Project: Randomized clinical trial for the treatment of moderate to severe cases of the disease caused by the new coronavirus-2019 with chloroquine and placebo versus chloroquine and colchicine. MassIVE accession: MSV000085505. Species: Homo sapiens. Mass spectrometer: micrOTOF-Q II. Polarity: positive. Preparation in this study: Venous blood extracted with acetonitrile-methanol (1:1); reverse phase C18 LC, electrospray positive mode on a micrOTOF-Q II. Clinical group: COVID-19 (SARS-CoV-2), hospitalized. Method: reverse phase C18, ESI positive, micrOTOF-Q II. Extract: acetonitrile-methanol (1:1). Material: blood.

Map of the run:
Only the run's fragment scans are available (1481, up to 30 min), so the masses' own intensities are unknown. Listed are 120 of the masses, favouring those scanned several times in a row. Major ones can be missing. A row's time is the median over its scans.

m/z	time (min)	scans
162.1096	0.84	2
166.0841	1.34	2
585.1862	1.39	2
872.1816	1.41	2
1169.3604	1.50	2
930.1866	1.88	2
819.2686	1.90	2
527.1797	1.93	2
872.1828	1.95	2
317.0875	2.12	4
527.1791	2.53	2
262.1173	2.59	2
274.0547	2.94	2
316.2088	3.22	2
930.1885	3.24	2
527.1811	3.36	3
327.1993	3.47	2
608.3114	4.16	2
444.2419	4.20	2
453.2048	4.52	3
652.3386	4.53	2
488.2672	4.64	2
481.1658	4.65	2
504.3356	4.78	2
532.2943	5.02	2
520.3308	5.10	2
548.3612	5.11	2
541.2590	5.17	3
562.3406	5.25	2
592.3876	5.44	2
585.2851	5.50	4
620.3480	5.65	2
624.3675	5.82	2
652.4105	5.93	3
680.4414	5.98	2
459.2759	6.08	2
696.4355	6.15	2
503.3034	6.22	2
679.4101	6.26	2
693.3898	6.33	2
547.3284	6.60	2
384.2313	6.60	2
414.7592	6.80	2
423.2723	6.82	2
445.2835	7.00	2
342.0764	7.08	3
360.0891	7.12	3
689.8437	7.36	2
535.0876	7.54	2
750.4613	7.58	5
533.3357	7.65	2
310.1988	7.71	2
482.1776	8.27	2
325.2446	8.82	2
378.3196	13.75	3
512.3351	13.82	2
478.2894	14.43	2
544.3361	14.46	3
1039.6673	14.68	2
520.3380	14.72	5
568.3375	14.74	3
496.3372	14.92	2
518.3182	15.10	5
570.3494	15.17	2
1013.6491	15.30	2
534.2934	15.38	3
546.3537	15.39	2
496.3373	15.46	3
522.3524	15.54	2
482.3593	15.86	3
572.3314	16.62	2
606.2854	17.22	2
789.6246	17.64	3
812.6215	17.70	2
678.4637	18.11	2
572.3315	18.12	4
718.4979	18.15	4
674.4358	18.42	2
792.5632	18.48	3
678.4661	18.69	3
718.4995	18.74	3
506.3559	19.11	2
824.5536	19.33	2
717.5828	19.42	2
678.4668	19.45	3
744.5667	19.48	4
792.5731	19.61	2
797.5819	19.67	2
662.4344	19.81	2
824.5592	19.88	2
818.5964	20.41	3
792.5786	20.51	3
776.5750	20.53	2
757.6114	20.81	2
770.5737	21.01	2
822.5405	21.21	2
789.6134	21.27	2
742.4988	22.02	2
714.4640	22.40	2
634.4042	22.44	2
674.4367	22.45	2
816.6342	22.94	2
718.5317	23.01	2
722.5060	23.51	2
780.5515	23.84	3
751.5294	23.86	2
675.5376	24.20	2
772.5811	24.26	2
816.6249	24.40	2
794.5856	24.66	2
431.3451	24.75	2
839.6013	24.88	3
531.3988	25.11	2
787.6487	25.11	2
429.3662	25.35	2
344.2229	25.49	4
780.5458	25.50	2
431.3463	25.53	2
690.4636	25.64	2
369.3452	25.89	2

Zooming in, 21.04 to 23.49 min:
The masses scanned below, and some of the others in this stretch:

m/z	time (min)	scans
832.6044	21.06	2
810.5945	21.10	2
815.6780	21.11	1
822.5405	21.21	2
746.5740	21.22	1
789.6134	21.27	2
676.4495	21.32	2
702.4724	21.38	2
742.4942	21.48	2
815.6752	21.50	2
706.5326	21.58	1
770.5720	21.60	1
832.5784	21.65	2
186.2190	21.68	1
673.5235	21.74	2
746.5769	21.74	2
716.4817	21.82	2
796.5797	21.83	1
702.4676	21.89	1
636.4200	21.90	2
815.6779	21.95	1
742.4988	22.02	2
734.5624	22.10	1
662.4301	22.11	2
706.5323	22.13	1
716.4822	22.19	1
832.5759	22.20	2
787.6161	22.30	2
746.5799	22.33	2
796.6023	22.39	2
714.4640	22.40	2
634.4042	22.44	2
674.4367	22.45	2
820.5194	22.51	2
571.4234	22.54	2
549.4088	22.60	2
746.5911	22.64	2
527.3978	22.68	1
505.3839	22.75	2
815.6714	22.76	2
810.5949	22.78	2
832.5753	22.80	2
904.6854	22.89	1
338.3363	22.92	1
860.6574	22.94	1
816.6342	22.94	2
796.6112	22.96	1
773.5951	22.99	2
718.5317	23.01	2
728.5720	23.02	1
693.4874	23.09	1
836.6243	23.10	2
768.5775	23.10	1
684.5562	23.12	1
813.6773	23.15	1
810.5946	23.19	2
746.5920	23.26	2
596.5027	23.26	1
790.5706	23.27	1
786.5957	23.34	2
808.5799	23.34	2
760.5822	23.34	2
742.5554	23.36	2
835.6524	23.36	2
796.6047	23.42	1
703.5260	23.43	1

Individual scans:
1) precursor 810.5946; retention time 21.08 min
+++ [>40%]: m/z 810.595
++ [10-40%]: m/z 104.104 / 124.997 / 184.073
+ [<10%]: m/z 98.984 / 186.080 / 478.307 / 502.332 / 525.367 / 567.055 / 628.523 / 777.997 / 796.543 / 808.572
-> Lipid PC 38:4 (C46H84NO8P, [M+H]+); chains and positions are not fixed.

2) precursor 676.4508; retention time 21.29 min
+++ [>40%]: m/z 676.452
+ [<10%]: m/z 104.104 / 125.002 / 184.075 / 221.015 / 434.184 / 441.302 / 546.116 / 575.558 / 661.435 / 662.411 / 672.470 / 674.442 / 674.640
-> Tentative composition C35H67NO9P+.

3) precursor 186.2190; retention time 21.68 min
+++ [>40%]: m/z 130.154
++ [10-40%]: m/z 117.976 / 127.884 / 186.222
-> Ion formula C12H28N+; adduct and structure open. A better scan would help confirm this. Much of the strong signal is not assigned to this ion.

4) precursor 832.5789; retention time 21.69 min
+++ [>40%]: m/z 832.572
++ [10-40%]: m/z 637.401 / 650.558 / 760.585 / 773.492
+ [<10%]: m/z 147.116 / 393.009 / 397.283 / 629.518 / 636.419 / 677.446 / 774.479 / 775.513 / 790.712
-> Lipid PC 38:4 (C46H84NO8P, [M+Na]+); chains and positions are not fixed. Another ion of the same compound would help confirm this. Estimated probability 0.93.
Annotated peaks: 832.572 C46H84NNaO8P+ precursor; 147.116 C11H15+

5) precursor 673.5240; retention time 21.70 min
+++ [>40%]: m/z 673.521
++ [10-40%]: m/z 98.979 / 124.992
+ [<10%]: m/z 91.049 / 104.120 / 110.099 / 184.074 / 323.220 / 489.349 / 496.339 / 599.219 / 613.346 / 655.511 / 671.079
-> Level 3: SM 32:2;O2 | C37H73N2O6P | [M+H]+. Only the total of carbons and double bonds is known.
Annotated peaks: 673.521 C37H74N2O6P+ precursor; 655.511 C37H72N2O5P+ (loss of H2O); 91.049 C2H7N2O2+

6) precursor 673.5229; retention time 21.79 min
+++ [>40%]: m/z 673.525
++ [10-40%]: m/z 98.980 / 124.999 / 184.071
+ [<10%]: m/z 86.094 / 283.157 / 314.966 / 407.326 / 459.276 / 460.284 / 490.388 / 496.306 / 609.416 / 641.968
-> Lipid: SM 32:2;O2 (C37H73N2O6P, [M+H]+). Sum composition; the individual chains are not resolved.
Annotated peaks: 673.525 C37H74N2O6P+ precursor; 460.284 C23H43NO6P+

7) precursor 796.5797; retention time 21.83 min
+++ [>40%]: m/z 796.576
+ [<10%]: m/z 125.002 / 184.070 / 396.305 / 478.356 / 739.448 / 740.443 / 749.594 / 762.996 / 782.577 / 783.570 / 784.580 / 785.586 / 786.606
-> Tentative composition C45H83NO8P+.

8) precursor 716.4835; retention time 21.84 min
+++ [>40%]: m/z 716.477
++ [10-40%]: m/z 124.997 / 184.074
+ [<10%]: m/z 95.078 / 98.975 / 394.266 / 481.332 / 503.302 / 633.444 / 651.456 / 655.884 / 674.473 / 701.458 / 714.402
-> A weak lead: PS 32:1, C38H72NO10P, [M+H-H2O]+. Estimated probability 0.57.
Annotated peaks: 716.477 C38H71NO9P+ precursor; 674.473 C36H69NO8P+ (loss of C2H2O); 651.456 C34H68O9P+ (loss of C4H3N); 633.444 C34H66O8P+ (loss of C4H5NO)

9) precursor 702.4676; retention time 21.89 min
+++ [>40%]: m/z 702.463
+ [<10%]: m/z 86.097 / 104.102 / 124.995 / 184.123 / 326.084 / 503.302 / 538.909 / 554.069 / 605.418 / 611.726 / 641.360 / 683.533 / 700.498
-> By mass alone: 86.097 C5H12N+. Possible markers: 86.097 (leucine or isoleucine immonium).

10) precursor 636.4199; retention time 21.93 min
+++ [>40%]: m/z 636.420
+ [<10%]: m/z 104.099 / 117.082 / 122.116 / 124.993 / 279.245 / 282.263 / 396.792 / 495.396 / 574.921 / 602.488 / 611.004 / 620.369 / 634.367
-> Tentative composition C32H63NO9P+.

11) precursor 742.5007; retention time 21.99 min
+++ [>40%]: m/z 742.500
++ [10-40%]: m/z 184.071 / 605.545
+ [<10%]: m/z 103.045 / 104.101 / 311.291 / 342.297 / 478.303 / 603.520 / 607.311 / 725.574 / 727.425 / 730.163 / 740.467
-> Ranked ion formulas (unconfirmed): C40H73NO9P+, score 0.25.

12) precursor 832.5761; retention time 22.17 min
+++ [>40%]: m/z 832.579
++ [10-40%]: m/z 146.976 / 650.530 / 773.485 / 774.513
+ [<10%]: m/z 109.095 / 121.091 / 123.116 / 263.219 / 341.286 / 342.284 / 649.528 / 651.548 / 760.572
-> Tentative composition C48H83NO8P+. A better scan would help confirm this.

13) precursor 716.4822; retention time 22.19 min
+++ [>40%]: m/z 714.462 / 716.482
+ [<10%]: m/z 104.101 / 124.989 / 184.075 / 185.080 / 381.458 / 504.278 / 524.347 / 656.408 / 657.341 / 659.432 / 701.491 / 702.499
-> Tentative composition C38H71NO9P+.

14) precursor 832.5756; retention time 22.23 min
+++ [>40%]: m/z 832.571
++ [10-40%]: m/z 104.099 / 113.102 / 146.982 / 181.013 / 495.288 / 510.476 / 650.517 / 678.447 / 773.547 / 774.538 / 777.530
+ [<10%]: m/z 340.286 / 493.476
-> Probably PC 38:4, C46H84NO8P, as [M+Na]+. Another ion of the same compound would help confirm this. Estimated probability 0.84.
Annotated peaks: 832.571 C46H84NNaO8P+ precursor; 777.530 C43H79NaO8P+ (loss of C3H5N); 181.013 C8H5O5+

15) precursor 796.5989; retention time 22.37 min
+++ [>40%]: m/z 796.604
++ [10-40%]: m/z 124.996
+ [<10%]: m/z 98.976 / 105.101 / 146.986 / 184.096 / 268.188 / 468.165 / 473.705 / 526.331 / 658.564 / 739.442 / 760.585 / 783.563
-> By mass alone: 105.101 C4H13N2O+.

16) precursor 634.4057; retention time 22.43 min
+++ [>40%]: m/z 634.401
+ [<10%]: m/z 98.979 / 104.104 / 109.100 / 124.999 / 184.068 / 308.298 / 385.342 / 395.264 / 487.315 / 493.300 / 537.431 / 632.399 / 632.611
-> Tentative composition C32H61NO9P+.

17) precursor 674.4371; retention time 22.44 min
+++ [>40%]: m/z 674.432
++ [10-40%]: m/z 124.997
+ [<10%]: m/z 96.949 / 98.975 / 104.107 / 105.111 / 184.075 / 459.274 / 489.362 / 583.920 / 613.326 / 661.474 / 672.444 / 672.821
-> Tentative composition C35H65NO9P+.

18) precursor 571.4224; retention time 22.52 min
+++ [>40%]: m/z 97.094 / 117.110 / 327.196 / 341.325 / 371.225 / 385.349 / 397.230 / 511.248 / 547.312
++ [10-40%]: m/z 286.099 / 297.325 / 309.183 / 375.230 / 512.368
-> Unknown.

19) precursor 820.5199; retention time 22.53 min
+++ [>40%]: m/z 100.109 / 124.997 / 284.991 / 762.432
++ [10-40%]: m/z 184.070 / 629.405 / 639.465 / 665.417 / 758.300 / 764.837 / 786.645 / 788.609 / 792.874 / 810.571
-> Tentative composition C44H80KNO8P+. Another ion of the same compound would help confirm this.

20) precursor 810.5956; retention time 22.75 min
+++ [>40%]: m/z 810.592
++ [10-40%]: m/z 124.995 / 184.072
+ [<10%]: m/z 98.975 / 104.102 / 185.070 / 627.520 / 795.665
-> phosphatidylcholine; PC 38:4; C46H84NO8P; [M+H]+.
Annotated peaks: 810.592 C46H85NO8P+ precursor; 184.072 C5H15NO4P+

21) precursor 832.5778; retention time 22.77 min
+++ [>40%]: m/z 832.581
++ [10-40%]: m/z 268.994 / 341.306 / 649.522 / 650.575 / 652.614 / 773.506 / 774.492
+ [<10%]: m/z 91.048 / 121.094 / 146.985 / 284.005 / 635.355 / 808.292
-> Ion formula C46H84NNaO8P+; adduct and structure open. Another ion of the same compound would help confirm this.

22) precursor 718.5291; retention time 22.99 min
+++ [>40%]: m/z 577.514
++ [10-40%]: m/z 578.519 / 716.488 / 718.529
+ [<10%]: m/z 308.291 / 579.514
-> Ion formula C39H77NO8P+; adduct and structure open. Estimated probability 1.00.
Annotated peaks: 718.529 C39H77NO8P+ precursor; 579.514 C33H72O5P+; 577.514 C37H69O4+; 308.291 C20H38NO+

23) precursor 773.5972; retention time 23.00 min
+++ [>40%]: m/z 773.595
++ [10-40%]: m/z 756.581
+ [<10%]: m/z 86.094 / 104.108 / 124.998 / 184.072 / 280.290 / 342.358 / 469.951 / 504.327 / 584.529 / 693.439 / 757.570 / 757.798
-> By mass alone: 104.108 C5H14NO+. Possible markers: 104.108 (choline).

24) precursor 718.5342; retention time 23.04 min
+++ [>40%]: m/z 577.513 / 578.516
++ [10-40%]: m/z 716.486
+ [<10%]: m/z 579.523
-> Fragments are those of a phosphatidylethanolamine. Mass fits PE 34:1, C39H76NO8P, as [M+H]+.
Annotated peaks: 577.513 C37H69O4+

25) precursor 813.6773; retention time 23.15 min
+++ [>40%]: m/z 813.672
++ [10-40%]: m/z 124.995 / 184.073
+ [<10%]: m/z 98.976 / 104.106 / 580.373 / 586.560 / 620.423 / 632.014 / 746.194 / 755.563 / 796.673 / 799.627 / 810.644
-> [M+H]+ of SM 42:2;O2, C47H93N2O6P (rule-based lipid annotation).
Annotated peaks: 104.106 C5H14NO+

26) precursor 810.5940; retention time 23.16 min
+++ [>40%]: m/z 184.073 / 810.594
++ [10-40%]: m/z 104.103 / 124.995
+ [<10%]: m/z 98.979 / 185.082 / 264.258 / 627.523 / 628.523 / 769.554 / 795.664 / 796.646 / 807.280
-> PC 38:4, C46H84NO8P, [M+H]+; phosphatidylcholine by its class-specific fragments.

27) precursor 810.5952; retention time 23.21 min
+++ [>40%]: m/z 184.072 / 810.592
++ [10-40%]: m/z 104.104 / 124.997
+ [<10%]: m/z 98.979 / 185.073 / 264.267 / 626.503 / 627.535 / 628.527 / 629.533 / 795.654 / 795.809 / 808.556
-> [M+H]+ of PC 38:4, C46H84NO8P (rule-based lipid annotation).
Annotated peaks: 810.592 C46H85NO8P+ precursor; 628.527 C40H70NO4+; 627.535 C41H71O4+; 264.267 C18H34N+; 184.072 C5H15NO4P+

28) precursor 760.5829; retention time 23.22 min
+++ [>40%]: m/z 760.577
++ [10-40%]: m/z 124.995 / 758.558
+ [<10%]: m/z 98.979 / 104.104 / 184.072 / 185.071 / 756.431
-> [M+H]+ of PC 34:1, C42H82NO8P (rule-based lipid annotation).
Annotated peaks: 760.577 C42H83NO8P+ precursor; 184.072 C5H15NO4P+

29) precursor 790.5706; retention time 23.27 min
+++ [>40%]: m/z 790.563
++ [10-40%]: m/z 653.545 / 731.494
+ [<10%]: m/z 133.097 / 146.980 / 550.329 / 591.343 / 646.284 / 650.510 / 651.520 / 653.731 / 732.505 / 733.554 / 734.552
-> Tentative composition C46H81NO7P+. Another ion of the same compound would help confirm this.

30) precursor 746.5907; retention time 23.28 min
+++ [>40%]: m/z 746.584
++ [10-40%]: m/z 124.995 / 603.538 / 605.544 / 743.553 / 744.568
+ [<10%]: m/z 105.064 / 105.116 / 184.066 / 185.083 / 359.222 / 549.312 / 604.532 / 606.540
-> Tentative composition C45H80NO7+. Estimated probability 0.78.
Annotated peaks: 746.584 C45H80NO7+ precursor; 606.540 C38H72NO4+; 605.544 C39H73O4+; 604.532 C38H70NO4+; 603.538 C39H71O4+; 359.222 C22H31O4+

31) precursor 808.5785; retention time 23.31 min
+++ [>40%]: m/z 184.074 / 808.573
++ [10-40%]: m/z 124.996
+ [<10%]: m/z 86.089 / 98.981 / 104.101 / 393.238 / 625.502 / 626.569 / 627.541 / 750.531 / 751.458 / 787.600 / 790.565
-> Ion formula C44H84NNaO8P+; adduct and structure open. Another ion of the same compound would help confirm this. Estimated probability 0.98.
Annotated peaks: 808.573 C44H84NNaO8P+ precursor; 790.565 C44H82NNaO7P+ (loss of H2O); 750.531 C41H78NNaO7P+ (loss of C3H6O)

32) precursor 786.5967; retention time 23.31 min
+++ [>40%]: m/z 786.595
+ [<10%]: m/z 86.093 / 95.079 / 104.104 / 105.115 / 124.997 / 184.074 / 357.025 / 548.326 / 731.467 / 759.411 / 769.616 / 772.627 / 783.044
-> Level 3: PC 36:2 | C44H84NO8P | [M+H]+. Sum composition; the individual chains are not resolved.

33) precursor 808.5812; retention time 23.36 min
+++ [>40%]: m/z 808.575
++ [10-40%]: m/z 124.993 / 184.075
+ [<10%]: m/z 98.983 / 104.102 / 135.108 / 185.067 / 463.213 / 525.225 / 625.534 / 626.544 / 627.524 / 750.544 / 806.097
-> Ion formula C44H84NNaO8P+; adduct and structure open. Another ion of the same compound would help confirm this.

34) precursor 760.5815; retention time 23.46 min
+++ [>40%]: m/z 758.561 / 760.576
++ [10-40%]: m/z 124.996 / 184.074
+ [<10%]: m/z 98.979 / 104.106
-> Ion formula C42H83NO8P+; adduct and structure open.

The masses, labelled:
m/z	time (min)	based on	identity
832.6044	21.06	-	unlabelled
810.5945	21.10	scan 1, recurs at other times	likely PC 38:4, C46H84NO8P [M+H]+ (perhaps background, or a peak's tail)
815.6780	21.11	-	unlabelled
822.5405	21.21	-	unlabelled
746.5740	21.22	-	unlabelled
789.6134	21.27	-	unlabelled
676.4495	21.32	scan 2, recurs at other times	tentatively C35H67NO9P+ (perhaps background, or a peak's tail)
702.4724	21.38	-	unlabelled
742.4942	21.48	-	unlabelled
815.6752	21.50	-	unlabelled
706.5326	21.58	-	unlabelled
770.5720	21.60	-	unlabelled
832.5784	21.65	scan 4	likely PC 38:4, C46H84NO8P [M+Na]+
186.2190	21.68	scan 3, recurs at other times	probably C12H28N+ (the spectrum may be mixed) (perhaps background, or a peak's tail)
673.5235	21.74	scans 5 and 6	SM 32:2;O2, C37H73N2O6P [M+H]+
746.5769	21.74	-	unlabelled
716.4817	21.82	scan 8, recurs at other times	tentatively PS 32:1, C38H72NO10P [M+H-H2O]+ (perhaps background, or a peak's tail)
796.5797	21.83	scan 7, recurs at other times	tentatively C45H83NO8P+ (perhaps background, or a peak's tail)
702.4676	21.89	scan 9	unlabelled
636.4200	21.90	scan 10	tentatively C32H63NO9P+
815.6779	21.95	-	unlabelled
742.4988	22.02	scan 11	unlabelled
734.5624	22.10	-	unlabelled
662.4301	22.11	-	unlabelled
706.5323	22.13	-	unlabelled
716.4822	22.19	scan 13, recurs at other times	tentatively C38H71NO9P+ (perhaps background, or a peak's tail)
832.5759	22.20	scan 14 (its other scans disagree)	likely PC 38:4, C46H84NO8P [M+Na]+
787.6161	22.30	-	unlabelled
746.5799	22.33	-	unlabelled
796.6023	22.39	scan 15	unlabelled
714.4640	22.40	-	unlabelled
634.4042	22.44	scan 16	tentatively C32H61NO9P+
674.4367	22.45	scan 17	tentatively C35H65NO9P+
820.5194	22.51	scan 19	tentatively C44H80KNO8P+
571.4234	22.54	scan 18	unlabelled
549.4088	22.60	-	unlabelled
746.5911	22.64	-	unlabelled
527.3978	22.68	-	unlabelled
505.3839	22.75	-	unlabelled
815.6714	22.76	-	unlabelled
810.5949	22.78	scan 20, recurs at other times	PC 38:4, C46H84NO8P [M+H]+ (perhaps background, or a peak's tail)
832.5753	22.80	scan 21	probably C46H84NNaO8P+
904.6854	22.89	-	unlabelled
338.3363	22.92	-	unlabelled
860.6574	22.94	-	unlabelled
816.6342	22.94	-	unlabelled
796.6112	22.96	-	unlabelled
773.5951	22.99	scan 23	unlabelled
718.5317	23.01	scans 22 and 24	PE 34:1, C39H76NO8P [M+H]+
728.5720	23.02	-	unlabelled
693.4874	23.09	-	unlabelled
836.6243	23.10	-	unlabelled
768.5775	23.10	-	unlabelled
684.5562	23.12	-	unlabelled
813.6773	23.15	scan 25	SM 42:2;O2, C47H93N2O6P [M+H]+
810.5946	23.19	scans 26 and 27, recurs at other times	PC 38:4, C46H84NO8P [M+H]+ (perhaps background, or a peak's tail)
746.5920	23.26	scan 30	tentatively C45H80NO7+
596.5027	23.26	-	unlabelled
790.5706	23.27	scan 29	tentatively C46H81NO7P+
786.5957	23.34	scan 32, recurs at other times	PC 36:2, C44H84NO8P [M+H]+ (perhaps background, or a peak's tail)
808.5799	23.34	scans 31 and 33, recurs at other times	probably C44H84NNaO8P+ (perhaps background, or a peak's tail)
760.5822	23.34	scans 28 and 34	PC 34:1, C42H82NO8P [M+H]+
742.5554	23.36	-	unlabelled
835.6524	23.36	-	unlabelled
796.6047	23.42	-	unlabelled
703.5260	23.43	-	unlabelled